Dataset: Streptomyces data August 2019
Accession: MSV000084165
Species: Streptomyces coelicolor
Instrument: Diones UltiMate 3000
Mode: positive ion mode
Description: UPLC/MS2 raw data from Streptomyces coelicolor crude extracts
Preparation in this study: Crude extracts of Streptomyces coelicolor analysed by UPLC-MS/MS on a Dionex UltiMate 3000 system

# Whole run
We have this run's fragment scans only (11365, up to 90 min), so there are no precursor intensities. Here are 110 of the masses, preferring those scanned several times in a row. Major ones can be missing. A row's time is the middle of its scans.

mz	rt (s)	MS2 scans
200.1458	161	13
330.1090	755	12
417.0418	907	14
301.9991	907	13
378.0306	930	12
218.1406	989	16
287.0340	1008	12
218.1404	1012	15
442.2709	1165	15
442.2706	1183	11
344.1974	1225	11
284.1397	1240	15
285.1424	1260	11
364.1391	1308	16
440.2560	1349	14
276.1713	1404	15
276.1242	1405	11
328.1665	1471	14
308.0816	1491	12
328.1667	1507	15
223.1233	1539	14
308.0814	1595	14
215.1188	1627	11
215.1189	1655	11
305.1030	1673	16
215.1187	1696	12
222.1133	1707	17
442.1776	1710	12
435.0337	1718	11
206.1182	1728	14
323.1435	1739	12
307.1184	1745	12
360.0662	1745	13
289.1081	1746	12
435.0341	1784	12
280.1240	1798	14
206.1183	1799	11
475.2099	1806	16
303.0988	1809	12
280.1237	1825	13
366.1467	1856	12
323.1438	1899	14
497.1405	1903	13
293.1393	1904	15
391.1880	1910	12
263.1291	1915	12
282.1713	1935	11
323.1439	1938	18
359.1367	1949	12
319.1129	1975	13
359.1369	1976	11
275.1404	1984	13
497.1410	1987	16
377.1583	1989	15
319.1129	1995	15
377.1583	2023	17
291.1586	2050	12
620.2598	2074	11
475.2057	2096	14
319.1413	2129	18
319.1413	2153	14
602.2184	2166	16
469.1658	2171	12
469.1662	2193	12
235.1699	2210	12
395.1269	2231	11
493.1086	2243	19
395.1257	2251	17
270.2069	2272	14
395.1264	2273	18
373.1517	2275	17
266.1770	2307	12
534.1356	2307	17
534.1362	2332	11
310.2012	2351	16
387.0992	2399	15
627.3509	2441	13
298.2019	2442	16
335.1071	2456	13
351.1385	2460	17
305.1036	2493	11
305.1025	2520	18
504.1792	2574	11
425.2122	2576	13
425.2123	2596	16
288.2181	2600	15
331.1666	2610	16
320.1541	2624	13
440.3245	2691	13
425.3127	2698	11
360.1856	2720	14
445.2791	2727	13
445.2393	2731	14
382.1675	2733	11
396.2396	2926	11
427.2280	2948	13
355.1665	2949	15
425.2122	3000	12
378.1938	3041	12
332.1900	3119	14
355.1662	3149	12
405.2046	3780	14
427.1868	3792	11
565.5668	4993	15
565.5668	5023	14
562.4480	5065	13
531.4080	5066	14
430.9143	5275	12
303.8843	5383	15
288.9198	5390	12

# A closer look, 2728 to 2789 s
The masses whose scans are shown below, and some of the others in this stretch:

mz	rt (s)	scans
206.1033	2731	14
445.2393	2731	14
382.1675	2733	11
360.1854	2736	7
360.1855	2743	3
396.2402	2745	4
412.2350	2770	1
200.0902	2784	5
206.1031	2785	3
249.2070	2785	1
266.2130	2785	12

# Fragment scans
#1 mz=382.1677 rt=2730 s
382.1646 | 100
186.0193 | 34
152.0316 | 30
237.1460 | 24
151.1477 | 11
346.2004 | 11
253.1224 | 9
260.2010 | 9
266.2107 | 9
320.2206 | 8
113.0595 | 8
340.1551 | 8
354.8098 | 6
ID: C17H29NNaO5S+; most likely C17H29NO5S as [M+Na]+. No structure assigned. (p = 0.97). Class: Carboxylic acids and derivatives.
Fragment ions:
  m/z 382.1646 C17H29NNaO5S+ (precursor)
  m/z 340.1551 C15H27NNaO4S+ (C2H2O lost)
  m/z 253.1224 C12H22NaO2S+
  m/z 152.0316 C5H7NNaO3+
  m/z 151.1477 C11H19+
  m/z 113.0595 C6H9O2+

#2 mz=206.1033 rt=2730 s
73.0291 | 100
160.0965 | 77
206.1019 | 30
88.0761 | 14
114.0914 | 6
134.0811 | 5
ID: C8H16NO5+; most likely C8H15NO5 as [M+H]+. No structure assigned. (p = 0.89). Class: Carboxylic acids and derivatives.
Fragment ions:
  m/z 206.1019 C8H16NO5+ (precursor)
  m/z 160.0965 C7H14NO3+ (CH2O2 lost)
  m/z 134.0811 C5H12NO3+ (C3H4O2 lost)
  m/z 114.0914 C6H12NO+ (C2H4O4 lost)
  m/z 88.0761 C4H10NO+
  m/z 73.0291 C3H5O2+
Structure candidates for C8H15NO5 [M+H]+, most likely first:
  O=COCCN(CCO)CCOC=O (in silico): 0.12
  none of these: 0.88

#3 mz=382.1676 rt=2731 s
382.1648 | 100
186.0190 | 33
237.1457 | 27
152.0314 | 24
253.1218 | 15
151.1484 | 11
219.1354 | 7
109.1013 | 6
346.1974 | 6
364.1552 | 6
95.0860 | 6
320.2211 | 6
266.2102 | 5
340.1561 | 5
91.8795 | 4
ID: C17H29NNaO5S+; most likely C17H29NO5S as [M+Na]+. No structure assigned. (p = 0.95). Class: Carboxylic acids and derivatives.
Fragment ions:
  m/z 382.1648 C17H29NNaO5S+ (precursor)
  m/z 364.1552 C17H27NNaO4S+ (H2O lost)
  m/z 253.1218 C12H22NaO2S+
  m/z 237.1457 C12H22NaO3+
  m/z 219.1354 C12H20NaO2+
  m/z 152.0314 C5H7NNaO3+
  m/z 151.1484 C11H19+
  m/z 109.1013 C8H13+
  m/z 95.0860 C7H11+

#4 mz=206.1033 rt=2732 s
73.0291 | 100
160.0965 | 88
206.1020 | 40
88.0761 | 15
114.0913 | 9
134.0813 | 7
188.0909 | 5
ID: C8H16NO5+; most likely C8H15NO5 as [M+H]+. No structure assigned. (p = 0.89). Class: Carboxylic acids and derivatives.
Fragment ions:
  m/z 206.1020 C8H16NO5+ (precursor)
  m/z 188.0909 C8H14NO4+ (H2O lost)
  m/z 160.0965 C7H14NO3+ (CH2O2 lost)
  m/z 134.0813 C5H12NO3+ (C3H4O2 lost)
  m/z 114.0913 C6H12NO+ (C2H4O4 lost)
  m/z 88.0761 C4H10NO+
  m/z 73.0291 C3H5O2+
Structure candidates for C8H15NO5 [M+H]+, most likely first:
  O=COCCN(CCO)CCOC=O (in silico): 0.12
  none of these: 0.88

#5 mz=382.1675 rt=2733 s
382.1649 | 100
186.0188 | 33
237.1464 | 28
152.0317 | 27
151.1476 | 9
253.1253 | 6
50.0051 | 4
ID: C17H29NNaO5S+; most likely C17H29NO5S as [M+Na]+. No structure assigned. (p = 0.96). Class: Carboxylic acids and derivatives.
Fragment ions:
  m/z 382.1649 C17H29NNaO5S+ (precursor)
  m/z 152.0317 C5H7NNaO3+
  m/z 151.1476 C11H19+

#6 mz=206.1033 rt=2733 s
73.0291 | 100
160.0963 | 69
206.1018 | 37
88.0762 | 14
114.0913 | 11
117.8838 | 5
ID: C8H16NO5+; most likely C8H15NO5 as [M+H]+. No structure assigned. (p = 0.89).
Fragment ions:
  m/z 206.1018 C8H16NO5+ (precursor)
  m/z 160.0963 C7H14NO3+ (CH2O2 lost)
  m/z 114.0913 C6H12NO+ (C2H4O4 lost)
  m/z 88.0762 C4H10NO+
  m/z 73.0291 C3H5O2+
Structure candidates for C8H15NO5 [M+H]+, most likely first:
  O=COCCN(CCO)CCOC=O (in silico): 0.12
  none of these: 0.88

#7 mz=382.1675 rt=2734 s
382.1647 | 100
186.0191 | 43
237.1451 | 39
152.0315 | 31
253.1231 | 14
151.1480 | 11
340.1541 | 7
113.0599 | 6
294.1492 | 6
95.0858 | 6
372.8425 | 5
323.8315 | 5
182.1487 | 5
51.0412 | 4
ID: C17H29NNaO5S+; most likely C17H29NO5S as [M+Na]+. No structure assigned. (p = 0.96). Class: Carboxylic acids and derivatives.
Fragment ions:
  m/z 382.1647 C17H29NNaO5S+ (precursor)
  m/z 340.1541 C15H27NNaO4S+ (C2H2O lost)
  m/z 253.1231 C12H22NaO2S+
  m/z 237.1451 C12H22NaO3+
  m/z 152.0315 C5H7NNaO3+
  m/z 151.1480 C11H19+
  m/z 113.0599 C6H9O2+
  m/z 95.0858 C7H11+

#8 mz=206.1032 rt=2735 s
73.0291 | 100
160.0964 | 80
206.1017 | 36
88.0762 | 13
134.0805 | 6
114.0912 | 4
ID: C8H16NO5+; most likely C8H15NO5 as [M+H]+. No structure assigned. (p = 0.89). Class: Carboxylic acids and derivatives.
Fragment ions:
  m/z 206.1017 C8H16NO5+ (precursor)
  m/z 160.0964 C7H14NO3+ (CH2O2 lost)
  m/z 134.0805 C5H12NO3+ (C3H4O2 lost)
  m/z 114.0912 C6H12NO+ (C2H4O4 lost)
  m/z 88.0762 C4H10NO+
  m/z 73.0291 C3H5O2+
Structure candidates for C8H15NO5 [M+H]+, most likely first:
  O=COCCN(CCO)CCOC=O (in silico): 0.12
  none of these: 0.88

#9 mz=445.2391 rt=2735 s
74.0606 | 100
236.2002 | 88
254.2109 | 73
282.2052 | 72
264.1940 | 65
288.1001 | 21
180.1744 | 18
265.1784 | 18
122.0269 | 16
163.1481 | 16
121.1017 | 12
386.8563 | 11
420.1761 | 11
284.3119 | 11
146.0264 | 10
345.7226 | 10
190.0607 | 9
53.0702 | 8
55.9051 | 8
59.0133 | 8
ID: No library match. No confident formula. By mass alone: 163.1481 C12H19+, 121.1017 C9H13+, 74.0606 C3H8NO+, 59.0133 C2H3O2+.

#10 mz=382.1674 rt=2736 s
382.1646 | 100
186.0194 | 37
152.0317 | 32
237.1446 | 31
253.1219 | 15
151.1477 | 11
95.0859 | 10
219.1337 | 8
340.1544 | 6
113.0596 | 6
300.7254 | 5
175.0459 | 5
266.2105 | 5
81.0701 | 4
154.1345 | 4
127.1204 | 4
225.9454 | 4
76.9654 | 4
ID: C17H29NNaO5S+; most likely C17H29NO5S as [M+Na]+. No structure assigned. (p = 0.94). Class: Carboxylic acids and derivatives.
Fragment ions:
  m/z 382.1646 C17H29NNaO5S+ (precursor)
  m/z 340.1544 C15H27NNaO4S+ (C2H2O lost)
  m/z 253.1219 C12H22NaO2S+
  m/z 237.1446 C12H22NaO3+
  m/z 219.1337 C12H20NaO2+
  m/z 152.0317 C5H7NNaO3+
  m/z 151.1477 C11H19+
  m/z 113.0596 C6H9O2+
  m/z 95.0859 C7H11+
  m/z 81.0701 C6H9+

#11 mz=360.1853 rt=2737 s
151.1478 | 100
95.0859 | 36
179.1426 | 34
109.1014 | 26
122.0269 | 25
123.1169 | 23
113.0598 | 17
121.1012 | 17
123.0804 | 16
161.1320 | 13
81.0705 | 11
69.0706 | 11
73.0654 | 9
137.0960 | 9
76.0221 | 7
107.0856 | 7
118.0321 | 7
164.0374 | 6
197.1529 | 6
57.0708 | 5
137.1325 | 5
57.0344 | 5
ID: Appears at about the same time as scan 1, and the two masses fit one molecule, C17H29NO5S, as [M+Na]+ there and [M+H]+ here. The ion is then C17H30NO5S+.
Fragment ions:
  m/z 197.1529 C12H21O2+
  m/z 179.1426 C12H19O+
  m/z 164.0374 C5H10NO3S+
  m/z 161.1320 C12H17+
  m/z 151.1478 C11H19+
  m/z 137.1325 C10H17+
  m/z 137.0960 C9H13O+
  m/z 123.1169 C9H15+
  m/z 123.0804 C8H11O+
  m/z 122.0269 C3H8NO2S+
  m/z 121.1012 C9H13+
  m/z 118.0321 C4H8NOS+
  m/z 113.0598 C6H9O2+
  m/z 109.1014 C8H13+
  m/z 107.0856 C8H11+
  m/z 95.0859 C7H11+
  m/z 81.0705 C6H9+
  m/z 76.0221 C2H6NS+
  m/z 73.0654 C4H9O+
  m/z 69.0706 C5H9+
  m/z 57.0708 C4H9+
  m/z 57.0344 C3H5O+

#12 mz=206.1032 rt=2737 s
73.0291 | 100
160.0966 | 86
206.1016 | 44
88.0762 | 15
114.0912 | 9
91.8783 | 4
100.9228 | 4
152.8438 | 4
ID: C8H16NO5+; most likely C8H15NO5 as [M+H]+. No structure assigned. (p = 0.88). Class: Carboxylic acids and derivatives.
Fragment ions:
  m/z 206.1016 C8H16NO5+ (precursor)
  m/z 160.0966 C7H14NO3+ (CH2O2 lost)
  m/z 114.0912 C6H12NO+ (C2H4O4 lost)
  m/z 88.0762 C4H10NO+
  m/z 73.0291 C3H5O2+
Structure candidates for C8H15NO5 [M+H]+, most likely first:
  O=COCCN(CCO)CCOC=O (in silico): 0.12
  none of these: 0.88

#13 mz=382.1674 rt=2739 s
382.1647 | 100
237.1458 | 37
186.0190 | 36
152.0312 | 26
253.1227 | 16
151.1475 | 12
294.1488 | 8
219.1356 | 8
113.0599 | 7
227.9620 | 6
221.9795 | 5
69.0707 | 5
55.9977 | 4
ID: C17H29NNaO5S+; most likely C17H29NO5S as [M+Na]+. No structure assigned. (p = 0.95). Class: Carboxylic acids and derivatives.
Fragment ions:
  m/z 382.1647 C17H29NNaO5S+ (precursor)
  m/z 253.1227 C12H22NaO2S+
  m/z 237.1458 C12H22NaO3+
  m/z 219.1356 C12H20NaO2+
  m/z 152.0312 C5H7NNaO3+
  m/z 151.1475 C11H19+
  m/z 113.0599 C6H9O2+
  m/z 69.0707 C5H9+

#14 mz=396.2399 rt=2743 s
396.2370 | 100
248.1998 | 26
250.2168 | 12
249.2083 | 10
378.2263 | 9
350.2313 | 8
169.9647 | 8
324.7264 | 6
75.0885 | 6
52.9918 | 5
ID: Ion formula probably C21H34NO6+. (p = 0.68).
Fragment ions:
  m/z 396.2370 C21H34NO6+ (precursor)
  m/z 378.2263 C21H32NO5+ (H2O lost)
  m/z 350.2313 C20H32NO4+ (CH2O2 lost)
  m/z 250.2168 C16H28NO+
  m/z 248.1998 C16H26NO+

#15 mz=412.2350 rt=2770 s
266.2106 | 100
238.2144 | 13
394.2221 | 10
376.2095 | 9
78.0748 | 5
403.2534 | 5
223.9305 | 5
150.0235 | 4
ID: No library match. Ranked ion formulas (unconfirmed): C21H34NO7+ 0.79. If right, neutral C21H33NO7, [M+H]+. Under C21H34NO7+: assigned ions: 394.2221 C21H32NO6+, 376.2095 C21H30NO5+, 266.2106 C16H28NO2+, 238.2144 C15H28NO+. Losses from the precursor: H2O to 394.2221.

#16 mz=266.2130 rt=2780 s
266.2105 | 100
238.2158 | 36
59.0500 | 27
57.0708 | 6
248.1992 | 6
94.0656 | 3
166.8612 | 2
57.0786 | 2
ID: Ion formula probably C16H28NO2+. (p = 0.86).
Fragment ions:
  m/z 266.2105 C16H28NO2+ (precursor)
  m/z 248.1992 C16H26NO+ (H2O lost)
  m/z 238.2158 C15H28NO+ (CO lost)
  m/z 94.0656 C6H8N+
  m/z 59.0500 C3H7O+
  m/z 57.0708 C4H9+

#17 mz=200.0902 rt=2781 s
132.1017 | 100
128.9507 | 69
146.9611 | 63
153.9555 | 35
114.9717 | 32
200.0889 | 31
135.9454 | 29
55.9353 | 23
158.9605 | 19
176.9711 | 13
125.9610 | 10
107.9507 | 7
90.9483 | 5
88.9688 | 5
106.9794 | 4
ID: Likely inorganic or metal-containing ion. (p = 0.80)

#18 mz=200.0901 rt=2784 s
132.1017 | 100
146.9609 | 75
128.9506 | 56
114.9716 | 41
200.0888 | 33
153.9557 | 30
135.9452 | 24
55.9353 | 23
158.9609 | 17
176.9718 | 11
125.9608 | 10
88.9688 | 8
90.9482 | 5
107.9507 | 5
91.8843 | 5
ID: Likely inorganic or metal-containing ion. (p = 0.80)

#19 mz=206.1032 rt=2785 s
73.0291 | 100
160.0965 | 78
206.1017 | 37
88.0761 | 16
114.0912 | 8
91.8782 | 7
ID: C8H16NO5+; most likely C8H15NO5 as [M+H]+. No structure assigned. (p = 0.89). Class: Carboxylic acids and derivatives.
Fragment ions:
  m/z 206.1017 C8H16NO5+ (precursor)
  m/z 160.0965 C7H14NO3+ (CH2O2 lost)
  m/z 114.0912 C6H12NO+ (C2H4O4 lost)
  m/z 88.0761 C4H10NO+
  m/z 73.0291 C3H5O2+
Structure candidates for C8H15NO5 [M+H]+, most likely first:
  O=COCCN(CCO)CCOC=O (in silico): 0.12
  none of these: 0.88

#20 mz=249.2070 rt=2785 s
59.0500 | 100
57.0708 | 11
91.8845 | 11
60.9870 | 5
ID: C13H29O4+; most likely C13H28O4 as [M+H]+. No structure assigned. (p = 0.73).
Fragment ions:
  m/z 59.0500 C3H7O+
  m/z 57.0708 C4H9+
Structure candidates for C13H28O4 [M+H]+, most likely first:
  Tri(propylene glycol) butyl ether, CCCCOCC(C)OCC(C)OCC(C)O: 0.15
  Tripropylene glycol butyl ether, CCCCOC(CC)OC(C)COC(O)CC: 0.07
  1-[1-(2-butoxypropoxy)propan-2-yloxy]propan-2-ol, CCCCOC(C)COCC(C)OCC(C)O: 0.04
  none of these: 0.74

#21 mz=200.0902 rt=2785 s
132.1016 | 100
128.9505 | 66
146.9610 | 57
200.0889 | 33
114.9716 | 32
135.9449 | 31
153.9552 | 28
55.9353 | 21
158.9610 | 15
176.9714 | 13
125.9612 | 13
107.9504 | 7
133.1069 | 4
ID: Likely inorganic or metal-containing ion. (p = 0.80)

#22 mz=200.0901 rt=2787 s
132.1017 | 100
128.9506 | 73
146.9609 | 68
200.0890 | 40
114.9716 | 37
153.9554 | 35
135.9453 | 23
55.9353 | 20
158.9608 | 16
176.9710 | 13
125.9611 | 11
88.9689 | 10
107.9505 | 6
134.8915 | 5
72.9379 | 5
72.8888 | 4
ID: Likely inorganic or metal-containing ion. (p = 0.80)

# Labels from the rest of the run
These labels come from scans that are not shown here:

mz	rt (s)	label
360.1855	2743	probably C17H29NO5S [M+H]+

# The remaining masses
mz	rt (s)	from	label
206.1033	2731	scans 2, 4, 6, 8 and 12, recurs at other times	probably C8H15NO5 [M+H]+ (perhaps background, or a peak's tail)
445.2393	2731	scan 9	unknown
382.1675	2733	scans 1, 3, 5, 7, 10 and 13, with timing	probably [M+Na]+ of the molecule that gives 360.1854 (C17H29NO5S)
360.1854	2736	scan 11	probably C17H29NO5S [M+H]+
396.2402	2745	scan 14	tentatively C21H34NO6+
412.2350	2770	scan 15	unknown
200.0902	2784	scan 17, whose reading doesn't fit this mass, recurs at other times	unknown (perhaps background, or a peak's tail)
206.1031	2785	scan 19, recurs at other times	probably C8H15NO5 [M+H]+ (perhaps background, or a peak's tail)
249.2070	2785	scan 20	probably C13H28O4 [M+H]+
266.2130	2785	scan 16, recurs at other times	tentatively C16H28NO2+ (perhaps background, or a peak's tail)

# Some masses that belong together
- At 2736 s, 2 masses probably come from one molecule, C17H29NO5S: 360.1854 [M+H]+ and 382.1675 [M+Na]+.